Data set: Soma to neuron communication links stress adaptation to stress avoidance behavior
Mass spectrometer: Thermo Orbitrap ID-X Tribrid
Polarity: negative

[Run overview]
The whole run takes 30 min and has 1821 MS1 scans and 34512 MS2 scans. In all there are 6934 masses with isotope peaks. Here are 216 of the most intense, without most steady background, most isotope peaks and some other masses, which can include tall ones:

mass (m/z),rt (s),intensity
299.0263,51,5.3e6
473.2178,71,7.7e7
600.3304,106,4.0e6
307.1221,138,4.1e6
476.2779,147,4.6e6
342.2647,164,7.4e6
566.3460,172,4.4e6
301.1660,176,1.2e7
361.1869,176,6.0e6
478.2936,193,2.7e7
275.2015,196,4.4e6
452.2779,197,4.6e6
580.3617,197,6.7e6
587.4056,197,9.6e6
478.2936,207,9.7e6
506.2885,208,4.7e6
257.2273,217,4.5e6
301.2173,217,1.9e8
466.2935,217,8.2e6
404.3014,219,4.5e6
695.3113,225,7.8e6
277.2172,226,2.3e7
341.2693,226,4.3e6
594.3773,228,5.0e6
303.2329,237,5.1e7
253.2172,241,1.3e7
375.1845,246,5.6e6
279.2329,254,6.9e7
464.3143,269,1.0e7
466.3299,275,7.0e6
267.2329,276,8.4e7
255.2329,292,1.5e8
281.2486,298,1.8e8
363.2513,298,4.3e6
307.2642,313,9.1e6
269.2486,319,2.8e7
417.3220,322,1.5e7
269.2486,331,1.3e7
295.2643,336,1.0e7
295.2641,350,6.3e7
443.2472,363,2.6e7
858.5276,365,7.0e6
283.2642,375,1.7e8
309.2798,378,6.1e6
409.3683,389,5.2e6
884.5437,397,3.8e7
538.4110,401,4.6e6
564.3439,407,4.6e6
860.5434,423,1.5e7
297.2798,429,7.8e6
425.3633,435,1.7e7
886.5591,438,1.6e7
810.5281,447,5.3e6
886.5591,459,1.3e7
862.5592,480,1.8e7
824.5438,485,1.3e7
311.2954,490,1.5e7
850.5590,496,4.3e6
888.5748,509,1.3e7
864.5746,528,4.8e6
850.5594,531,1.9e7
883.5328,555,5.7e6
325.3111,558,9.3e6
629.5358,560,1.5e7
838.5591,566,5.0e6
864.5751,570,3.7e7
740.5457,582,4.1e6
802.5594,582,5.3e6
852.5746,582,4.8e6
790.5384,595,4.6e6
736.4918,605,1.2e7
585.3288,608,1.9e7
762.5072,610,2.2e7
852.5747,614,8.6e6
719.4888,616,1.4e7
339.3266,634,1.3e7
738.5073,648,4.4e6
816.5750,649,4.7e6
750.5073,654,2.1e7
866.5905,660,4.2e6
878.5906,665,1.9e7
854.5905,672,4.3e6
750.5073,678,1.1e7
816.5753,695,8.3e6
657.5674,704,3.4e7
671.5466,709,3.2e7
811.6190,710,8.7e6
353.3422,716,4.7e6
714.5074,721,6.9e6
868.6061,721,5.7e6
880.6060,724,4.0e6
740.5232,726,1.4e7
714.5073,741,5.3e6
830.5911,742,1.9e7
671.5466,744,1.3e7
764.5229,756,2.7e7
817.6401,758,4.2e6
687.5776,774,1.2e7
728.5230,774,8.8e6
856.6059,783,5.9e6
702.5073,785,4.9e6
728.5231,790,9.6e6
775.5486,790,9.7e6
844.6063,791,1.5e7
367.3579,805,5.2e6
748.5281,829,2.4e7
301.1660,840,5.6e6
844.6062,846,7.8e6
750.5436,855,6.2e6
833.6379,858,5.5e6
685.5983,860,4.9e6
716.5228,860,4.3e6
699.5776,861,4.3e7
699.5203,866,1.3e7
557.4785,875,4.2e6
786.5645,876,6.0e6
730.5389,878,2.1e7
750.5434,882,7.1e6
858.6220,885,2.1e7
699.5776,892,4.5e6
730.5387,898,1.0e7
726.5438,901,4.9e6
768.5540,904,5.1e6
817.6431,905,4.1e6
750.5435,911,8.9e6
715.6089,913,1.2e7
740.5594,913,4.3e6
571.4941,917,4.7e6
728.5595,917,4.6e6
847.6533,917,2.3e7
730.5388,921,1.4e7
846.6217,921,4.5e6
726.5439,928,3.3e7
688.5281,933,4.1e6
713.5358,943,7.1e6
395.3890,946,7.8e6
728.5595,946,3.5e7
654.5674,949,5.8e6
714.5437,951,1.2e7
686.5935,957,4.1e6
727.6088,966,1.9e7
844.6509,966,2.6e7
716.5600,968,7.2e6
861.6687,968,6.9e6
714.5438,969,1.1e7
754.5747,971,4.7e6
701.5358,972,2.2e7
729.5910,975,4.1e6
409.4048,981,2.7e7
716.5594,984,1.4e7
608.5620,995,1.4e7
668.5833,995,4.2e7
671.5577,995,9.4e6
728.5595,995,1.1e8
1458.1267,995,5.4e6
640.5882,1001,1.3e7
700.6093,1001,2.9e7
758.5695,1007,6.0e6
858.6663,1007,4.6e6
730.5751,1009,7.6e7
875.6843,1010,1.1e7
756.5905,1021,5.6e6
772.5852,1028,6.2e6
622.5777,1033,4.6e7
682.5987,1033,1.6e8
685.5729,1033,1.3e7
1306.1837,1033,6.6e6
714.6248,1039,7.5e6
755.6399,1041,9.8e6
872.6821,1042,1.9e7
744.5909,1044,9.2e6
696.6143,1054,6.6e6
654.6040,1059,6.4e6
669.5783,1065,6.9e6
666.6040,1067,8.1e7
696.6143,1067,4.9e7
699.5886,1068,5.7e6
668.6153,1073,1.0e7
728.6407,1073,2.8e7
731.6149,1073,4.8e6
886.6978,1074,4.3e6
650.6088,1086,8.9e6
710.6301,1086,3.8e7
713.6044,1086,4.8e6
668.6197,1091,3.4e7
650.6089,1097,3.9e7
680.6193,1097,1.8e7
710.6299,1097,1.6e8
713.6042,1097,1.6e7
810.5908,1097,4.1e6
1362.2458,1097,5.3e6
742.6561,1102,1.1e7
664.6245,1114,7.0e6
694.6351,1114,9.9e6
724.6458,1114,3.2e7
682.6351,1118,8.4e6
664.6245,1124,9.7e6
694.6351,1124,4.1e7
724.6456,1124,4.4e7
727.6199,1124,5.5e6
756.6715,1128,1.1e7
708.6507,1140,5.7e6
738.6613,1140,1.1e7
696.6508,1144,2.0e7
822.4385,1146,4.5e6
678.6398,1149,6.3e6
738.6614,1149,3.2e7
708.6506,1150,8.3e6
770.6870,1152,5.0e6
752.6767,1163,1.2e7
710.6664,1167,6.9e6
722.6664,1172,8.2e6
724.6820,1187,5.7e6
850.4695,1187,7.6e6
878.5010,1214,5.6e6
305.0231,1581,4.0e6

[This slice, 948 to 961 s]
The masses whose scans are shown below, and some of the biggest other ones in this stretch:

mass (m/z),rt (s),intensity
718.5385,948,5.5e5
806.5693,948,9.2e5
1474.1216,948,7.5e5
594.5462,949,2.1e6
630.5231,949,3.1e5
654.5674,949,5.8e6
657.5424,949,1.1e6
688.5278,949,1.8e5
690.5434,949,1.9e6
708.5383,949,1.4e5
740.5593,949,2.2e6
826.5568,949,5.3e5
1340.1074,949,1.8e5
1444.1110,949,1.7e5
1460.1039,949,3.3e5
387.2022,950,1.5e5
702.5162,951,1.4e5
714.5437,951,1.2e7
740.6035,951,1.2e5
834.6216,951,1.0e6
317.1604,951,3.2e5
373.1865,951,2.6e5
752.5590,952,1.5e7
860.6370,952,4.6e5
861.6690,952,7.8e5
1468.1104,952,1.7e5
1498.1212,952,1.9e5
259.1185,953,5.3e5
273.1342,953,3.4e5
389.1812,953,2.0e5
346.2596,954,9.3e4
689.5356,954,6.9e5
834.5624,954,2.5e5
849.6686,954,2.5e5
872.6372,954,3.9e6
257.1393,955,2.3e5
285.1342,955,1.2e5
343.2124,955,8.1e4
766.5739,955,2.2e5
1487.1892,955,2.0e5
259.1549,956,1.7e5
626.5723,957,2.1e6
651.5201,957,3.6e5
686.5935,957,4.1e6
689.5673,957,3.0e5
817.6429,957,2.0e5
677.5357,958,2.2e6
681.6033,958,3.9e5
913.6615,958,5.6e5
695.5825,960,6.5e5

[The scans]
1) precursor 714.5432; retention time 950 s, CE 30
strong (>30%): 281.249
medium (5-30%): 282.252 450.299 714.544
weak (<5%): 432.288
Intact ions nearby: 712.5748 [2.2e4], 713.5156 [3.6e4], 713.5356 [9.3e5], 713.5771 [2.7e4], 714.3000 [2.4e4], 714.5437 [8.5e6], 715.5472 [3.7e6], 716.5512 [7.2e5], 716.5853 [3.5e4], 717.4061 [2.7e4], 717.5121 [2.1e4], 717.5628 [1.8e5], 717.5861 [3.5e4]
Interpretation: C40H77NO7P-; most likely C40H78NO7P as [M-H]-. No structure assigned. Class: Glycerophospholipids.
Annotated peaks: m/z 714.544 C40H77NO7P- precursor; m/z 450.299 C22H45NO6P-; m/z 432.288 C22H43NO5P-; m/z 281.249 C18H33O2-

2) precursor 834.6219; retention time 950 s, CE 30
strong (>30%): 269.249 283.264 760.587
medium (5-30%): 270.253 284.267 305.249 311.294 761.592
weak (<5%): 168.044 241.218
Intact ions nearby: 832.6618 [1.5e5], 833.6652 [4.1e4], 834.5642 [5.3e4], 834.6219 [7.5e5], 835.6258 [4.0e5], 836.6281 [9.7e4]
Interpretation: Level 3: PC 17:0_18:0 | C43H86NO8P | [M+CH3COO]-. Branching and the place of the chain on the backbone are not determined.
Annotated peaks: m/z 760.587 C42H83NO8P-; m/z 305.249 C20H33O2-; m/z 283.264 C18H35O2-; m/z 269.249 C17H33O2-; m/z 241.218 C15H29O2-; m/z 168.044 C4H11NO4P-

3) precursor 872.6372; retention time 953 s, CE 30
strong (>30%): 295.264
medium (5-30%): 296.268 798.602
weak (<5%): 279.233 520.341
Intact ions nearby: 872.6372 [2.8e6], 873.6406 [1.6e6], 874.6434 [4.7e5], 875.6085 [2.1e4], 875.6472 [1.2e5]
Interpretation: PC 19:1_19:1, C46H88NO8P, [M+CH3COO]-; phosphatidylcholine by its class-specific fragments.
Annotated peaks: m/z 798.602 C45H85NO8P-; m/z 520.341 C26H51NO7P-; m/z 295.264 C19H35O2-; m/z 279.233 C18H31O2-

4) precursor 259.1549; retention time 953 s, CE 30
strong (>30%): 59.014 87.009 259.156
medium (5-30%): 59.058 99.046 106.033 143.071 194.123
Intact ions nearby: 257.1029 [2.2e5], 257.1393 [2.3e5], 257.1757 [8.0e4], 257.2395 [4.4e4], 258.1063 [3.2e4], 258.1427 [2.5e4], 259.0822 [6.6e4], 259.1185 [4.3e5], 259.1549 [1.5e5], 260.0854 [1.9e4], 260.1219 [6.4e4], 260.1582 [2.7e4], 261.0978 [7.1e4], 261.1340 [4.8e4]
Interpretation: Ion formula C13H23O5-; adduct and structure open.
Annotated peaks: m/z 259.156 C13H23O5- precursor; m/z 143.071 C7H11O3-; m/z 99.046 C5H7O2-; m/z 87.009 C3H3O3-; m/z 59.014 C2H3O2-

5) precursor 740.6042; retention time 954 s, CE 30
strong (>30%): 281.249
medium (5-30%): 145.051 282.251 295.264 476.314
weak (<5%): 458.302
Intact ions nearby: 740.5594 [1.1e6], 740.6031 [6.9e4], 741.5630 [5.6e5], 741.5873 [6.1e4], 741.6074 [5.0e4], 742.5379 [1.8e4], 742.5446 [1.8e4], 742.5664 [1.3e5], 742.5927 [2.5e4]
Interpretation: Ranked ion formulas (unconfirmed): C43H82NO8- 0.84. Top candidate: [M+CH3COO]- of C41H79NO6. If C43H82NO8-: fragments: 295.264 C19H35O2-, 281.249 C18H33O2-, 145.051 C6H9O4-. The spectrum may be mixed.

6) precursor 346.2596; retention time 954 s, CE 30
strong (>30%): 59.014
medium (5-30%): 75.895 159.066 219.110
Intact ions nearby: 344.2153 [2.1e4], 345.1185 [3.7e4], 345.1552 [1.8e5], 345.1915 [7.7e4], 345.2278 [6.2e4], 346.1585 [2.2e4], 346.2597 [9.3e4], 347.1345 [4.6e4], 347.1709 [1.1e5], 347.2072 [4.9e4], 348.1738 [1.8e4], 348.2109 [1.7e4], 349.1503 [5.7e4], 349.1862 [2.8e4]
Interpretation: Ion formula C18H36NO5-; adduct and structure open.
Annotated peaks: m/z 159.066 C7H11O4-; m/z 59.014 C2H3O2-

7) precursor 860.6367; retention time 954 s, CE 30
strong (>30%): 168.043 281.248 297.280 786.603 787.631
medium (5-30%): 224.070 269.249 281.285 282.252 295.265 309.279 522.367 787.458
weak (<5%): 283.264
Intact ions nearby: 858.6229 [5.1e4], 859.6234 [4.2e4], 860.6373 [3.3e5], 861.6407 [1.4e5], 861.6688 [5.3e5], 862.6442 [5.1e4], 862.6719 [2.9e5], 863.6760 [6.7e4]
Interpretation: Fragments are those of a phosphatidylcholine. Mass fits PC 18:1_19:0, C45H88NO8P, as [M+CH3COO]-.
Annotated peaks: m/z 786.603 C44H85NO8P-; m/z 309.279 C20H37O2-; m/z 297.280 C19H37O2-; m/z 295.265 C19H35O2-; m/z 283.264 C18H35O2-; m/z 281.285 C19H37O-; m/z 281.248 C18H33O2-; m/z 269.249 C17H33O2-; m/z 224.070 C7H15NO5P-; m/z 168.043 C4H11NO4P-

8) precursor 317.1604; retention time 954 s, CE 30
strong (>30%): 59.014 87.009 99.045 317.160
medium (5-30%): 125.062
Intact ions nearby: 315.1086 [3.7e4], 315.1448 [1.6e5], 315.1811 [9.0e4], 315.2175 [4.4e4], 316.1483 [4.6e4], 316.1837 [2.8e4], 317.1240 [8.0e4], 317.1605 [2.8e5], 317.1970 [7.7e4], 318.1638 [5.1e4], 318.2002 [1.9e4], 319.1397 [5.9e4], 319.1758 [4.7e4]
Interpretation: Ion formula C15H25O7-; adduct and structure open.
Annotated peaks: m/z 317.160 C15H25O7- precursor; m/z 99.045 C5H7O2-; m/z 87.009 C3H3O3-; m/z 59.014 C2H3O2-

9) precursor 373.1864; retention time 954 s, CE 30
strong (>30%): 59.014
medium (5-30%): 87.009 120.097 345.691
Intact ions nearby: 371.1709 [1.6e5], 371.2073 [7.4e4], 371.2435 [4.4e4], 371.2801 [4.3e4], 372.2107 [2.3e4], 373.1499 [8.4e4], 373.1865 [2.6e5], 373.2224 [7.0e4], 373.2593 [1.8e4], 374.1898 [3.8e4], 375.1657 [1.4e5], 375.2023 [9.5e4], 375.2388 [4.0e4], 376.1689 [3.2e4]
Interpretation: Ion formula C18H29O8-; adduct and structure open.
Annotated peaks: m/z 87.009 C3H3O3-; m/z 59.014 C2H3O2-

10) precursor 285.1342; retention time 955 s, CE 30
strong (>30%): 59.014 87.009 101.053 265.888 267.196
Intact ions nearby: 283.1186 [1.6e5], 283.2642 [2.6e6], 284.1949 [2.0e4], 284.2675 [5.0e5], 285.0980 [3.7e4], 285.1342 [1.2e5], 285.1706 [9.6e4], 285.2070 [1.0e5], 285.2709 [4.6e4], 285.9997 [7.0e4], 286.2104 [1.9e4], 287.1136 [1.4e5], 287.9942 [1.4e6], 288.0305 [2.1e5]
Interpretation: Ion formula C14H21O6-; adduct and structure open.
Annotated peaks: m/z 87.009 C3H3O3-; m/z 59.014 C2H3O2-

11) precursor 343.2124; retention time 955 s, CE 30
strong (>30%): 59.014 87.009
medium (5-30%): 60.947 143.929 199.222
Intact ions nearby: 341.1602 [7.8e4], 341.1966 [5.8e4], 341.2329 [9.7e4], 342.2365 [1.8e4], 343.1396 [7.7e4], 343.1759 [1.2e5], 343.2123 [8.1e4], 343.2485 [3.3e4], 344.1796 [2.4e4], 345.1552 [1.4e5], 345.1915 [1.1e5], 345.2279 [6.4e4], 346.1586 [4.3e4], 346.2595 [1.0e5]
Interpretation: Ion formula C18H31O6-; adduct and structure open.
Annotated peaks: m/z 87.009 C3H3O3-; m/z 59.014 C2H3O2-

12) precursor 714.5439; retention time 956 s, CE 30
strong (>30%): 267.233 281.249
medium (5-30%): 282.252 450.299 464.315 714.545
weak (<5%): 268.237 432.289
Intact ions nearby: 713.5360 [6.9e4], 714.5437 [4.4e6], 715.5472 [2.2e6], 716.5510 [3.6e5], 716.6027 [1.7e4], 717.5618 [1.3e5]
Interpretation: Ion formula C40H77NO7P-; adduct and structure open. Class: Glycerophospholipids.
Annotated peaks: m/z 714.545 C40H77NO7P- precursor; m/z 464.315 C23H47NO6P-; m/z 450.299 C22H45NO6P-; m/z 432.289 C22H43NO5P-; m/z 281.249 C18H33O2-; m/z 267.233 C17H31O2-

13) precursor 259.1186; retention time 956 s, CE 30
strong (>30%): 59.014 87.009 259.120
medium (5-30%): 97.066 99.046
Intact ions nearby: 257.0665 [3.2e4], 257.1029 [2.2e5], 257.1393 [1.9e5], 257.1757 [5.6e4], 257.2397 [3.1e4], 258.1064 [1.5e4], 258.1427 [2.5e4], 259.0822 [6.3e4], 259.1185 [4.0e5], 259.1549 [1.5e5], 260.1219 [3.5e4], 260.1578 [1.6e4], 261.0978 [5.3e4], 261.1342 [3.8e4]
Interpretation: Ion formula C12H19O6-; adduct and structure open.
Annotated peaks: m/z 259.120 C12H19O6- precursor; m/z 99.046 C5H7O2-; m/z 97.066 C6H9O-; m/z 87.009 C3H3O3-; m/z 59.014 C2H3O2-

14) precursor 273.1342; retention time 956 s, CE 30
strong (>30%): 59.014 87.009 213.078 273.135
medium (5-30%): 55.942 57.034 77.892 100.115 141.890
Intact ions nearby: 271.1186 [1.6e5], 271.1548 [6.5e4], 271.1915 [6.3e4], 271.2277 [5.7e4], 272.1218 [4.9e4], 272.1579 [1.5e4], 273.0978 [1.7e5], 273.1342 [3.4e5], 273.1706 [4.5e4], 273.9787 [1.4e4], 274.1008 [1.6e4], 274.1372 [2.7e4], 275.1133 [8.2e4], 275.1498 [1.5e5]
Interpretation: Ion formula C13H21O6-; adduct and structure open.
Annotated peaks: m/z 273.135 C13H21O6- precursor; m/z 87.009 C3H3O3-; m/z 59.014 C2H3O2-; m/z 57.034 C3H5O-

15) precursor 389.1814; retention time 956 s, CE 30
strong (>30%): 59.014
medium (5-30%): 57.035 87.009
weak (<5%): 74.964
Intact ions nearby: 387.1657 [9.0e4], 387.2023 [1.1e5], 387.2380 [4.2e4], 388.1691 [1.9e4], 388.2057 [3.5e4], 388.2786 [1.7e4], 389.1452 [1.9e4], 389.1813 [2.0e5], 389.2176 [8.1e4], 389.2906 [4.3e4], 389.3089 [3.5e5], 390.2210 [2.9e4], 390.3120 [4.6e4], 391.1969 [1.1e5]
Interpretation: Ion formula C18H29O9-; adduct and structure open.
Annotated peaks: m/z 87.009 C3H3O3-; m/z 59.014 C2H3O2-; m/z 57.035 C3H5O-

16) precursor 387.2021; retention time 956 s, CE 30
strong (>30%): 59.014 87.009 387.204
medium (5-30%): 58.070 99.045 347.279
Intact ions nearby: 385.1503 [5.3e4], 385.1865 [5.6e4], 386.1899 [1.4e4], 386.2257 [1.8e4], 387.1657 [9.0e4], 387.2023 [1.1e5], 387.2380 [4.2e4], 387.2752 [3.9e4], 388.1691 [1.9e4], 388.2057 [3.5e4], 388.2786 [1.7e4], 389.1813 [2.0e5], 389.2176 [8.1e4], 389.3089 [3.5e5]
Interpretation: Ion formula C19H31O8-; adduct and structure open.
Annotated peaks: m/z 387.204 C19H31O8- precursor; m/z 99.045 C5H7O2-; m/z 87.009 C3H3O3-; m/z 59.014 C2H3O2-

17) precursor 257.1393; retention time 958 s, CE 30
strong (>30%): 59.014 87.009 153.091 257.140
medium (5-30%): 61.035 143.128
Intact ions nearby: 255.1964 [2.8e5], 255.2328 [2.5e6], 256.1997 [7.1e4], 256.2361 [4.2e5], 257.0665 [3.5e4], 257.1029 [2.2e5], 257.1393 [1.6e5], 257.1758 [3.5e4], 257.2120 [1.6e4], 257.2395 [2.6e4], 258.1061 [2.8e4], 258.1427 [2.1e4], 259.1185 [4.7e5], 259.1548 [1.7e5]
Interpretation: Ion formula C13H21O5-; adduct and structure open.
Annotated peaks: m/z 257.140 C13H21O5- precursor; m/z 153.091 C9H13O2-; m/z 87.009 C3H3O3-; m/z 59.014 C2H3O2-

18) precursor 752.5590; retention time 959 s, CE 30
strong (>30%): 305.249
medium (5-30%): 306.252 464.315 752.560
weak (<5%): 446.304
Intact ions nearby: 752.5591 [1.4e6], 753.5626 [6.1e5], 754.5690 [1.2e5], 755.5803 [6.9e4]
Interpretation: Ion formula C43H79NO7P-; adduct and structure open. Class: Glycerophospholipids.
Annotated peaks: m/z 752.560 C43H79NO7P- precursor; m/z 464.315 C23H47NO6P-; m/z 446.304 C23H45NO5P-; m/z 305.249 C20H33O2-

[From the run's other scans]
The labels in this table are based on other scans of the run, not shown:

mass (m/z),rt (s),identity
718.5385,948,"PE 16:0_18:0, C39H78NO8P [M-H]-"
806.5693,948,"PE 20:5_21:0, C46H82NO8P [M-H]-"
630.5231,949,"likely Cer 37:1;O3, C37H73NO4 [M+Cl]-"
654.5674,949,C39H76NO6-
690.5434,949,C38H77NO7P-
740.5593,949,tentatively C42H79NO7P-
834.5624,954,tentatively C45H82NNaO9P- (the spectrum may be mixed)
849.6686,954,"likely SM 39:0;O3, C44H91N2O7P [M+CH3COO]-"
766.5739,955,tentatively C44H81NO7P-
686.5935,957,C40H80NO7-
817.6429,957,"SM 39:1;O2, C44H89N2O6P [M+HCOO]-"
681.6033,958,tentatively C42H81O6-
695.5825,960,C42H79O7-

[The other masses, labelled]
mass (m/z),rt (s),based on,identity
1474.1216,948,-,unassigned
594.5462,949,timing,probably [M-H]- of the molecule that gives 630.5231 (likely Cer 37:1;O3)
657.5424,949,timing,probably [M+NO3]- of the molecule that gives 630.5231 (likely Cer 37:1;O3)
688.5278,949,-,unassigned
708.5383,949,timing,probably [M+CF3COO]- of the molecule that gives 630.5231 (likely Cer 37:1;O3)
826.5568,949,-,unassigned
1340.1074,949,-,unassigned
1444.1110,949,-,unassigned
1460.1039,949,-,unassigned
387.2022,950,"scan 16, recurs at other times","C19H31O8- (perhaps background, or a peak's tail)"
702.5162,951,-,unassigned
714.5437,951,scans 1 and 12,probably C40H78NO7P [M-H]-
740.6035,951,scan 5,unassigned
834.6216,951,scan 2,"PC 17:0_18:0, C43H86NO8P [M+CH3COO]-"
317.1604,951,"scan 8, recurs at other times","C15H25O7- (perhaps background, or a peak's tail)"
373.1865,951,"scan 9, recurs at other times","C18H29O8- (perhaps background, or a peak's tail)"
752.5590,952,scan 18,C43H79NO7P-
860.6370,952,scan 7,"PC 18:1_19:0, C45H88NO8P [M+CH3COO]-"
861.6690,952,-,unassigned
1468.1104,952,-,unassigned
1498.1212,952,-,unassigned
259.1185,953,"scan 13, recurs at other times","C12H19O6- (perhaps background, or a peak's tail)"
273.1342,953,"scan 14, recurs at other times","C13H21O6- (perhaps background, or a peak's tail)"
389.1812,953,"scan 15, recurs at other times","C18H29O9- (perhaps background, or a peak's tail)"
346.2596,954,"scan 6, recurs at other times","C18H36NO5- (perhaps background, or a peak's tail)"
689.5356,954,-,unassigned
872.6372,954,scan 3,"PC 19:1_19:1, C46H88NO8P [M+CH3COO]-"
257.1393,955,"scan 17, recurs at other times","C13H21O5- (perhaps background, or a peak's tail)"
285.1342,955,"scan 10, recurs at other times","C14H21O6- (perhaps background, or a peak's tail)"
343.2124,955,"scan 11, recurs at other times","C18H31O6- (perhaps background, or a peak's tail)"
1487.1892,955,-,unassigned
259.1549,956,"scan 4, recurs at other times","C13H23O5- (perhaps background, or a peak's tail)"
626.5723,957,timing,probably [M-H]- of the molecule that gives 686.5935 (C38H77NO5)
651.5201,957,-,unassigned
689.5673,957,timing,probably [M+NO3]- of the molecule that gives 686.5935 (C38H77NO5)
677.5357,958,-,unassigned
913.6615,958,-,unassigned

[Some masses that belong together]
- At 949 s, 4 masses probably come from one molecule, likely Cer 37:1;O3 (C37H73NO4): 630.5231 [M+Cl]-, 594.5462 [M-H]-, 657.5424 [M+NO3]- and 708.5383 [M+CF3COO]-.
- At 957 s, 3 masses probably come from one molecule, C38H77NO5: 686.5935 [M+CH3COO]-, 626.5723 [M-H]- and 689.5673 [M+NO3]-.